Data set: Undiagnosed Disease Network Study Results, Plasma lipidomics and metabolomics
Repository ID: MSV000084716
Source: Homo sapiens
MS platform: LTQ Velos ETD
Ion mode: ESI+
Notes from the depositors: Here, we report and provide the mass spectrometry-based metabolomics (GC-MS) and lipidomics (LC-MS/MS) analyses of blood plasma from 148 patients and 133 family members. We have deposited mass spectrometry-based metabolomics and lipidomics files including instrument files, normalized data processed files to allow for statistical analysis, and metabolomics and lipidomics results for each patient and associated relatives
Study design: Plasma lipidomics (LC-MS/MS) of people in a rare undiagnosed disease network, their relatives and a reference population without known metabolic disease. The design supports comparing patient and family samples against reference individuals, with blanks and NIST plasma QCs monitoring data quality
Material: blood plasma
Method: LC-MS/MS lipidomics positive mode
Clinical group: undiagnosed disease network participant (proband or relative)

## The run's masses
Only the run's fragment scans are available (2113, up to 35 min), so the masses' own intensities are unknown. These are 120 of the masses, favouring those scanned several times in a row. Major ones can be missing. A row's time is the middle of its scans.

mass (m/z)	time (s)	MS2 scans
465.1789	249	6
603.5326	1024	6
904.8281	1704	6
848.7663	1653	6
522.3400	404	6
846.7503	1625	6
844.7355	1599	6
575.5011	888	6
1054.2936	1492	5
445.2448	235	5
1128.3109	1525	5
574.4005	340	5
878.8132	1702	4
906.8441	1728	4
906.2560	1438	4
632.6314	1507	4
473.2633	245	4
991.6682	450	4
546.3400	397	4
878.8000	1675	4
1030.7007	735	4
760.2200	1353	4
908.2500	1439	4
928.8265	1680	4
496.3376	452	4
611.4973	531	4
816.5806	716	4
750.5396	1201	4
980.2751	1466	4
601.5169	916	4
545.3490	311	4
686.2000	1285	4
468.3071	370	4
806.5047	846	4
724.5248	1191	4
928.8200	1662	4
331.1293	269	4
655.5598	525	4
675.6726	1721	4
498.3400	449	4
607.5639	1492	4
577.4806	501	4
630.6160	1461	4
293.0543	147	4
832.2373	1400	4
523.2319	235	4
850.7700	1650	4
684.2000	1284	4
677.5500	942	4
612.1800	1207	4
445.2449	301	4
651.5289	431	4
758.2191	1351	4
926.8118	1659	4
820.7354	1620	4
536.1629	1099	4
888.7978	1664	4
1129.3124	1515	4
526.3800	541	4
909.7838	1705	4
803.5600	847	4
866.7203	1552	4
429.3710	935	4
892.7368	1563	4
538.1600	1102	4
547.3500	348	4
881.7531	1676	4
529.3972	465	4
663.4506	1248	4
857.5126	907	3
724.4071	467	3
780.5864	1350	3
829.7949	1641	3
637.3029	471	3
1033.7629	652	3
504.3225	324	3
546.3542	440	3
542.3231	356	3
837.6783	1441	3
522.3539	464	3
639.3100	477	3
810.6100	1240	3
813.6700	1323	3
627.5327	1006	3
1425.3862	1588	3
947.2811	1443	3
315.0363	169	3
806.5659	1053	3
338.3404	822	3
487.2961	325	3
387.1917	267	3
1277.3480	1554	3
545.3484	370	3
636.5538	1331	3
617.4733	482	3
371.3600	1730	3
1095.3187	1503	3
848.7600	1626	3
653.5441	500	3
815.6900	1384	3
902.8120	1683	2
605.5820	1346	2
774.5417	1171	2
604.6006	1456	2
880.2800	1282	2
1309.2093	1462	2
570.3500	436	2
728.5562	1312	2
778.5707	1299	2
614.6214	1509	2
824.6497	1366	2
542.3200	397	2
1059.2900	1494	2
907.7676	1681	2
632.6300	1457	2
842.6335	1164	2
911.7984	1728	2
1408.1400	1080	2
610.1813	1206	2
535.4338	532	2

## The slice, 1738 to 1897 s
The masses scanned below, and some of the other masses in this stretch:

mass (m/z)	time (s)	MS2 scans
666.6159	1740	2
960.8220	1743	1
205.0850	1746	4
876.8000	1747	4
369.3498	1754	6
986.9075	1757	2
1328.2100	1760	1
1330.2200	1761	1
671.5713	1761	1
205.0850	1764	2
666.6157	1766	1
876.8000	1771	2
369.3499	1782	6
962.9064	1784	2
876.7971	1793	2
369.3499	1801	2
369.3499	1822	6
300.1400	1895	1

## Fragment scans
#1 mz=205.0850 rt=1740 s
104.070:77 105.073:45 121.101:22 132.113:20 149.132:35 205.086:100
Composition C12H13O3+; not identified further. A better scan would help confirm this.

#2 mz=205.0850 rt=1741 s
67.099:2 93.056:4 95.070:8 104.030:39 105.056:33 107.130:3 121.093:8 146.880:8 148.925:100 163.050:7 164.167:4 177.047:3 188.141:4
Best ion formula, uncertain: C12H13O3+. A better scan would help confirm this. Some main peaks are unassigned, so the spectrum may be mixed.

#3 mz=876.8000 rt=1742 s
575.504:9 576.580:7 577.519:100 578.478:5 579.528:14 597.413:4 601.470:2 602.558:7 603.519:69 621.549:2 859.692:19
Composition C55H106NO6+; not identified further.
Assigned peaks: 575.504: C37H67O4+; 577.519: C37H69O4+; 578.478: C35H64NO5+; 603.519: C38H69NO4+•

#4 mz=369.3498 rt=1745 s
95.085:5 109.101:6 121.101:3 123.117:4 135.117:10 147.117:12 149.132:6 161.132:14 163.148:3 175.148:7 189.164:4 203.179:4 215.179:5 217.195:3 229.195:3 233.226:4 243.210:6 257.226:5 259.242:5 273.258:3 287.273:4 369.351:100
Composition C27H45+; not identified further. Likely class: Steroids and steroid derivatives.
Assigned peaks: 95.085: C7H11+; 109.101: C8H13+; 121.101: C9H13+; 123.117: C9H15+; 135.117: C10H15+; 147.117: C11H15+; 149.132: C11H17+; 161.132: C12H17+; 163.148: C12H19+; 175.148: C13H19+; 189.164: C14H21+; 203.179: C15H23+; 215.179: C16H23+; 217.195: C16H25+; 229.195: C17H25+; 233.226: C17H29+; 243.210: C18H27+; 257.226: C19H29+; 259.242: C19H31+; 273.258: C20H33+ loss of C7H12; 287.273: C21H35+ loss of C6H10; 369.351: C27H45+ precursor

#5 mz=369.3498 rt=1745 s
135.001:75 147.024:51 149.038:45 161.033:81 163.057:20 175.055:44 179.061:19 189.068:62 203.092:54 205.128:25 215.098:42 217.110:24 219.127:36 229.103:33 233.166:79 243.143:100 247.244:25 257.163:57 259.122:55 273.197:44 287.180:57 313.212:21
Composition C27H45+; not identified further. A better scan would help confirm this. Some main peaks are unassigned, so the spectrum may be mixed.

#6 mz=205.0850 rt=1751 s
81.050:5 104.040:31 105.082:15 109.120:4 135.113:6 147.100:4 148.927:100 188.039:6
Composition C12H13O3+; not identified further. A better scan would help confirm this. Some main peaks are unassigned, so the spectrum may be mixed.

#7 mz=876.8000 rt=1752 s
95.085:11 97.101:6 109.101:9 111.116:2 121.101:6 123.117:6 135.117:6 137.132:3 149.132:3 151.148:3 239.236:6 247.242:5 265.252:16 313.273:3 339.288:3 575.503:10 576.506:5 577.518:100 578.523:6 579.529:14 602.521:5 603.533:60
Lipid: TG 52:2 (C55H102O6, [M+NH4]+). Sum composition; the individual chains are not resolved.
Assigned peaks: 95.085: C7H11+; 97.101: C7H13+; 109.101: C8H13+; 121.101: C9H13+; 123.117: C9H15+; 135.117: C10H15+; 239.236: C16H31O+; 247.242: C18H31+; 265.252: C18H33O+; 575.503: C37H67O4+; 577.518: C37H69O4+; 603.533: C39H71O4+

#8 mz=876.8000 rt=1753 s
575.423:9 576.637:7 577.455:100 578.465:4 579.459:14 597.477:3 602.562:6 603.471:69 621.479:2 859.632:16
Best ion formula, uncertain: C55H106NO6+. A better scan would help confirm this. Some main peaks are unassigned, so the spectrum may be mixed.

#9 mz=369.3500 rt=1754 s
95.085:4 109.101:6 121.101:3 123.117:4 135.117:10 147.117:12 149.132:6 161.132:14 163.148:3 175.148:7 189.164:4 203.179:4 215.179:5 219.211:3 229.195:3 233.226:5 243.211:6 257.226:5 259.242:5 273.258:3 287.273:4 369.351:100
Composition C27H45+; not identified further.
Assigned peaks: 95.085: C7H11+; 109.101: C8H13+; 121.101: C9H13+; 123.117: C9H15+; 135.117: C10H15+; 147.117: C11H15+; 149.132: C11H17+; 161.132: C12H17+; 163.148: C12H19+; 175.148: C13H19+; 189.164: C14H21+; 203.179: C15H23+; 215.179: C16H23+; 219.211: C16H27+; 229.195: C17H25+; 233.226: C17H29+; 243.211: C18H27+; 257.226: C19H29+; 259.242: C19H31+; 273.258: C20H33+ loss of C7H12; 287.273: C21H35+ loss of C6H10; 369.351: C27H45+ precursor

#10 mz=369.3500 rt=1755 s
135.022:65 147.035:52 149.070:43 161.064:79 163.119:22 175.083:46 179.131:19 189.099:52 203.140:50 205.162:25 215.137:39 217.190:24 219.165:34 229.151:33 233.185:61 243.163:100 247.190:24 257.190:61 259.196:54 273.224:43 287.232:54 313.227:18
Composition C27H45+; not identified further. A better scan would help confirm this. Some main peaks are unassigned, so the spectrum may be mixed.

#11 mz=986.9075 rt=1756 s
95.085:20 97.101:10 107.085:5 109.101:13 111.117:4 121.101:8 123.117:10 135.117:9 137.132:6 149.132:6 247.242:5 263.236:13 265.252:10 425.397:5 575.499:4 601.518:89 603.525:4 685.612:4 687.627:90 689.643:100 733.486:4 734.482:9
[M+NH4]+ of TG 60:3, C63H116O6 (rule-based lipid annotation). Sum composition; the individual chains are not resolved.
Assigned peaks: 95.085: C7H11+; 97.101: C7H13+; 107.085: C8H11+; 109.101: C8H13+; 121.101: C9H13+; 123.117: C9H15+; 135.117: C10H15+; 137.132: C10H17+; 149.132: C11H17+; 247.242: C18H31+; 263.236: C18H31O+; 265.252: C18H33O+; 425.397: C27H53O3+; 601.518: C39H69O4+; 687.627: C45H83O4+; 689.643: C45H85O4+

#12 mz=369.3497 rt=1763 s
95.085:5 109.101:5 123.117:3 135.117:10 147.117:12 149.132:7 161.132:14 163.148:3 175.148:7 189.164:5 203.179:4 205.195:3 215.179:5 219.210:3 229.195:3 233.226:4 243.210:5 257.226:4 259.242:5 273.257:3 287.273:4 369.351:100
Composition C27H45+; not identified further.
Assigned peaks: 95.085: C7H11+; 109.101: C8H13+; 123.117: C9H15+; 135.117: C10H15+; 147.117: C11H15+; 149.132: C11H17+; 161.132: C12H17+; 163.148: C12H19+; 175.148: C13H19+; 189.164: C14H21+; 203.179: C15H23+; 205.195: C15H25+; 215.179: C16H23+; 219.210: C16H27+; 229.195: C17H25+; 233.226: C17H29+; 243.210: C18H27+; 257.226: C19H29+; 259.242: C19H31+; 273.257: C20H33+ loss of C7H12; 287.273: C21H35+ loss of C6H10; 369.351: C27H45+ precursor

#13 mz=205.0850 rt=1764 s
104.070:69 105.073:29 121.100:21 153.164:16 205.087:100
Best ion formula, uncertain: C12H13O3+. A better scan would help confirm this.

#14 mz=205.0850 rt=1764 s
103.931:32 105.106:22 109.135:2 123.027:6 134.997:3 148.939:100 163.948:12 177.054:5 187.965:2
Best ion formula, uncertain: C12H13O3+. A better scan would help confirm this. Some main peaks are unassigned, so the spectrum may be mixed.

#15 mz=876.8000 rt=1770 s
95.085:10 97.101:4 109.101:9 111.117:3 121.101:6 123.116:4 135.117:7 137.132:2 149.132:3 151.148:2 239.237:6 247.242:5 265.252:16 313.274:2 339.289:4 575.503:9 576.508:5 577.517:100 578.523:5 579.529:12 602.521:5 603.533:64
triacylglycerol; TG 52:2; C55H102O6; [M+NH4]+. Sum composition; the individual chains are not resolved.
Assigned peaks: 95.085: C7H11+; 97.101: C7H13+; 109.101: C8H13+; 121.101: C9H13+; 123.116: C9H15+; 135.117: C10H15+; 239.237: C16H31O+; 247.242: C18H31+; 265.252: C18H33O+; 575.503: C37H67O4+; 577.517: C37H69O4+; 603.533: C39H71O4+

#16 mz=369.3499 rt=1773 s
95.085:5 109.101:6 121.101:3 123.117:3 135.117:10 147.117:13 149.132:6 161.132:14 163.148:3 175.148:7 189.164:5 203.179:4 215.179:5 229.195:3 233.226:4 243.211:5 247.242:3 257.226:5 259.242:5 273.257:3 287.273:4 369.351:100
Composition C27H45+; not identified further. Likely class: Steroids and steroid derivatives.
Assigned peaks: 95.085: C7H11+; 109.101: C8H13+; 121.101: C9H13+; 123.117: C9H15+; 135.117: C10H15+; 147.117: C11H15+; 149.132: C11H17+; 161.132: C12H17+; 163.148: C12H19+; 175.148: C13H19+; 189.164: C14H21+; 203.179: C15H23+; 215.179: C16H23+; 229.195: C17H25+; 233.226: C17H29+; 243.211: C18H27+; 247.242: C18H31+; 257.226: C19H29+; 259.242: C19H31+; 273.257: C20H33+ loss of C7H12; 287.273: C21H35+ loss of C6H10; 369.351: C27H45+ precursor

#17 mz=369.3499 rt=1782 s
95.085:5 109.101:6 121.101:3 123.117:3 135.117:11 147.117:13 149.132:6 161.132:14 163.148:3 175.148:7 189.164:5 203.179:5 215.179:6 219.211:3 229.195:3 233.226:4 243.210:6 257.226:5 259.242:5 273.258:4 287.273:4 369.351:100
Composition C27H45+; not identified further.
Assigned peaks: 95.085: C7H11+; 109.101: C8H13+; 121.101: C9H13+; 123.117: C9H15+; 135.117: C10H15+; 147.117: C11H15+; 149.132: C11H17+; 161.132: C12H17+; 163.148: C12H19+; 175.148: C13H19+; 189.164: C14H21+; 203.179: C15H23+; 215.179: C16H23+; 219.211: C16H27+; 229.195: C17H25+; 233.226: C17H29+; 243.210: C18H27+; 257.226: C19H29+; 259.242: C19H31+; 273.258: C20H33+ loss of C7H12; 287.273: C21H35+ loss of C6H10; 369.351: C27H45+ precursor

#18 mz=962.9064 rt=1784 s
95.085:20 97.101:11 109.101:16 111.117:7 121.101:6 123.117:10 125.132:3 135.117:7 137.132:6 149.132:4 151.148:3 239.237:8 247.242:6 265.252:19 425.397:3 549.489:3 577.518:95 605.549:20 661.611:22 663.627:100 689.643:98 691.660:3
Lipid: TG 58:1 (C61H116O6, [M+NH4]+).
Assigned peaks: 95.085: C7H11+; 97.101: C7H13+; 109.101: C8H13+; 111.117: C8H15+; 121.101: C9H13+; 123.117: C9H15+; 135.117: C10H15+; 137.132: C10H17+; 239.237: C16H31O+; 247.242: C18H31+; 265.252: C18H33O+; 577.518: C37H69O4+; 605.549: C39H73O4+; 661.611: C43H81O4+; 663.627: C43H83O4+; 689.643: C45H85O4+

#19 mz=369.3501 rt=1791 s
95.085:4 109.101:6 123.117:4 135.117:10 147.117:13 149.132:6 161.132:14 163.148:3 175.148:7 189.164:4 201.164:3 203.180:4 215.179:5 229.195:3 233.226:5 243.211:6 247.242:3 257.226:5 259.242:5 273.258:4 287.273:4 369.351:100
Composition C27H45+; not identified further.
Assigned peaks: 95.085: C7H11+; 109.101: C8H13+; 123.117: C9H15+; 135.117: C10H15+; 147.117: C11H15+; 149.132: C11H17+; 161.132: C12H17+; 163.148: C12H19+; 175.148: C13H19+; 189.164: C14H21+; 201.164: C15H21+; 203.180: C15H23+; 215.179: C16H23+; 229.195: C17H25+; 233.226: C17H29+; 243.211: C18H27+; 247.242: C18H31+; 257.226: C19H29+; 259.242: C19H31+; 273.258: C20H33+ loss of C7H12; 287.273: C21H35+ loss of C6H10; 369.351: C27H45+ precursor

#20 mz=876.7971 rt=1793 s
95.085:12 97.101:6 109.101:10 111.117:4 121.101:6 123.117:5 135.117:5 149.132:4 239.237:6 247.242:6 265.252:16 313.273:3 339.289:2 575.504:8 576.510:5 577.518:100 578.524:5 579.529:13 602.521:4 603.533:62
[M+NH4]+ of TG 52:2, C55H102O6 (rule-based lipid annotation).
Assigned peaks: 95.085: C7H11+; 97.101: C7H13+; 109.101: C8H13+; 121.101: C9H13+; 123.117: C9H15+; 135.117: C10H15+; 149.132: C11H17+; 239.237: C16H31O+; 247.242: C18H31+; 265.252: C18H33O+; 575.504: C37H67O4+; 577.518: C37H69O4+; 603.533: C39H71O4+

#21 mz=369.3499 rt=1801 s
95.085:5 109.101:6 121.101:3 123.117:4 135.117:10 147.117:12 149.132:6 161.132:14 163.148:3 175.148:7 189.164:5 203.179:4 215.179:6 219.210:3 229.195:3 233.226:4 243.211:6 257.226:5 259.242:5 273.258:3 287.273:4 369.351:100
Composition C27H45+; not identified further.
Assigned peaks: 95.085: C7H11+; 109.101: C8H13+; 121.101: C9H13+; 123.117: C9H15+; 135.117: C10H15+; 147.117: C11H15+; 149.132: C11H17+; 161.132: C12H17+; 163.148: C12H19+; 175.148: C13H19+; 189.164: C14H21+; 203.179: C15H23+; 215.179: C16H23+; 219.210: C16H27+; 229.195: C17H25+; 233.226: C17H29+; 243.211: C18H27+; 257.226: C19H29+; 259.242: C19H31+; 273.258: C20H33+ loss of C7H12; 287.273: C21H35+ loss of C6H10; 369.351: C27H45+ precursor

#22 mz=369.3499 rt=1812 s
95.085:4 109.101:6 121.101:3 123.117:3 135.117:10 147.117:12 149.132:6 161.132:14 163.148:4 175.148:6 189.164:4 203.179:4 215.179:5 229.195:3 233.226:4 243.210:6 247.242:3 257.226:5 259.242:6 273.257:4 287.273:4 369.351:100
Composition C27H45+; not identified further.
Assigned peaks: 95.085: C7H11+; 109.101: C8H13+; 121.101: C9H13+; 123.117: C9H15+; 135.117: C10H15+; 147.117: C11H15+; 149.132: C11H17+; 161.132: C12H17+; 163.148: C12H19+; 175.148: C13H19+; 189.164: C14H21+; 203.179: C15H23+; 215.179: C16H23+; 229.195: C17H25+; 233.226: C17H29+; 243.210: C18H27+; 247.242: C18H31+; 257.226: C19H29+; 259.242: C19H31+; 273.257: C20H33+ loss of C7H12; 287.273: C21H35+ loss of C6H10; 369.351: C27H45+ precursor

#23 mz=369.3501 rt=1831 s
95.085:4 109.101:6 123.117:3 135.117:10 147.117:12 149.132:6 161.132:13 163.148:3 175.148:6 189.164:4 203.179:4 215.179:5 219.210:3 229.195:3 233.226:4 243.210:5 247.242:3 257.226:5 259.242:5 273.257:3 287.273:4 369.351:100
Composition C27H45+; not identified further. Likely class: Steroids and steroid derivatives.
Assigned peaks: 95.085: C7H11+; 109.101: C8H13+; 123.117: C9H15+; 135.117: C10H15+; 147.117: C11H15+; 149.132: C11H17+; 161.132: C12H17+; 163.148: C12H19+; 175.148: C13H19+; 189.164: C14H21+; 203.179: C15H23+; 215.179: C16H23+; 219.210: C16H27+; 229.195: C17H25+; 233.226: C17H29+; 243.210: C18H27+; 247.242: C18H31+; 257.226: C19H29+; 259.242: C19H31+; 273.257: C20H33+ loss of C7H12; 287.273: C21H35+ loss of C6H10; 369.351: C27H45+ precursor

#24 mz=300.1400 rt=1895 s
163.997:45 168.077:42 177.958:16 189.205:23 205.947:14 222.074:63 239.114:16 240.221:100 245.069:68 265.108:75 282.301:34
Best ion formula, uncertain: C10H18N7O4+.

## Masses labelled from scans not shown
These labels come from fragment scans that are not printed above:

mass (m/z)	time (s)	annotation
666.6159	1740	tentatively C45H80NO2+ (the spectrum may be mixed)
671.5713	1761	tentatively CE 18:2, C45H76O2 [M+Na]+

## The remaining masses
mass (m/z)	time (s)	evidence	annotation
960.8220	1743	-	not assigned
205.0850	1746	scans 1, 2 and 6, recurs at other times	probably C12H13O3+ (perhaps background, or a peak's tail)
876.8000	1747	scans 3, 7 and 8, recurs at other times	TG 52:2, C55H102O6 [M+NH4]+ (perhaps background, or a peak's tail)
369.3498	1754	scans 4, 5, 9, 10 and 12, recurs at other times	C27H45+ (perhaps background, or a peak's tail)
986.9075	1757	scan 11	TG 60:3, C63H116O6 [M+NH4]+
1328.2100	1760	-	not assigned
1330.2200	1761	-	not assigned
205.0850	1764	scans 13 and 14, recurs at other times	tentatively C12H13O3+ (perhaps background, or a peak's tail)
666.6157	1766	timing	probably [M+NH4]+ of the molecule that gives 671.5713 (tentatively CE 18:2)
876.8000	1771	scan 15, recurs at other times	TG 52:2, C55H102O6 [M+NH4]+ (perhaps background, or a peak's tail)
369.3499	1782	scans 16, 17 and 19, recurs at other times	C27H45+ (perhaps background, or a peak's tail)
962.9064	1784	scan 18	TG 58:1, C61H116O6 [M+NH4]+
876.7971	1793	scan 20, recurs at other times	TG 52:2, C55H102O6 [M+NH4]+ (perhaps background, or a peak's tail)
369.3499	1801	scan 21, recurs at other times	C27H45+ (perhaps background, or a peak's tail)
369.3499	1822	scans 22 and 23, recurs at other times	C27H45+ (perhaps background, or a peak's tail)
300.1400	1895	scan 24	tentatively C10H18N7O4+

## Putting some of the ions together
- At 1761 s, 2 masses probably come from one molecule, tentatively CE 18:2 (C45H76O2): 671.5713 [M+Na]+ and 666.6157 [M+NH4]+.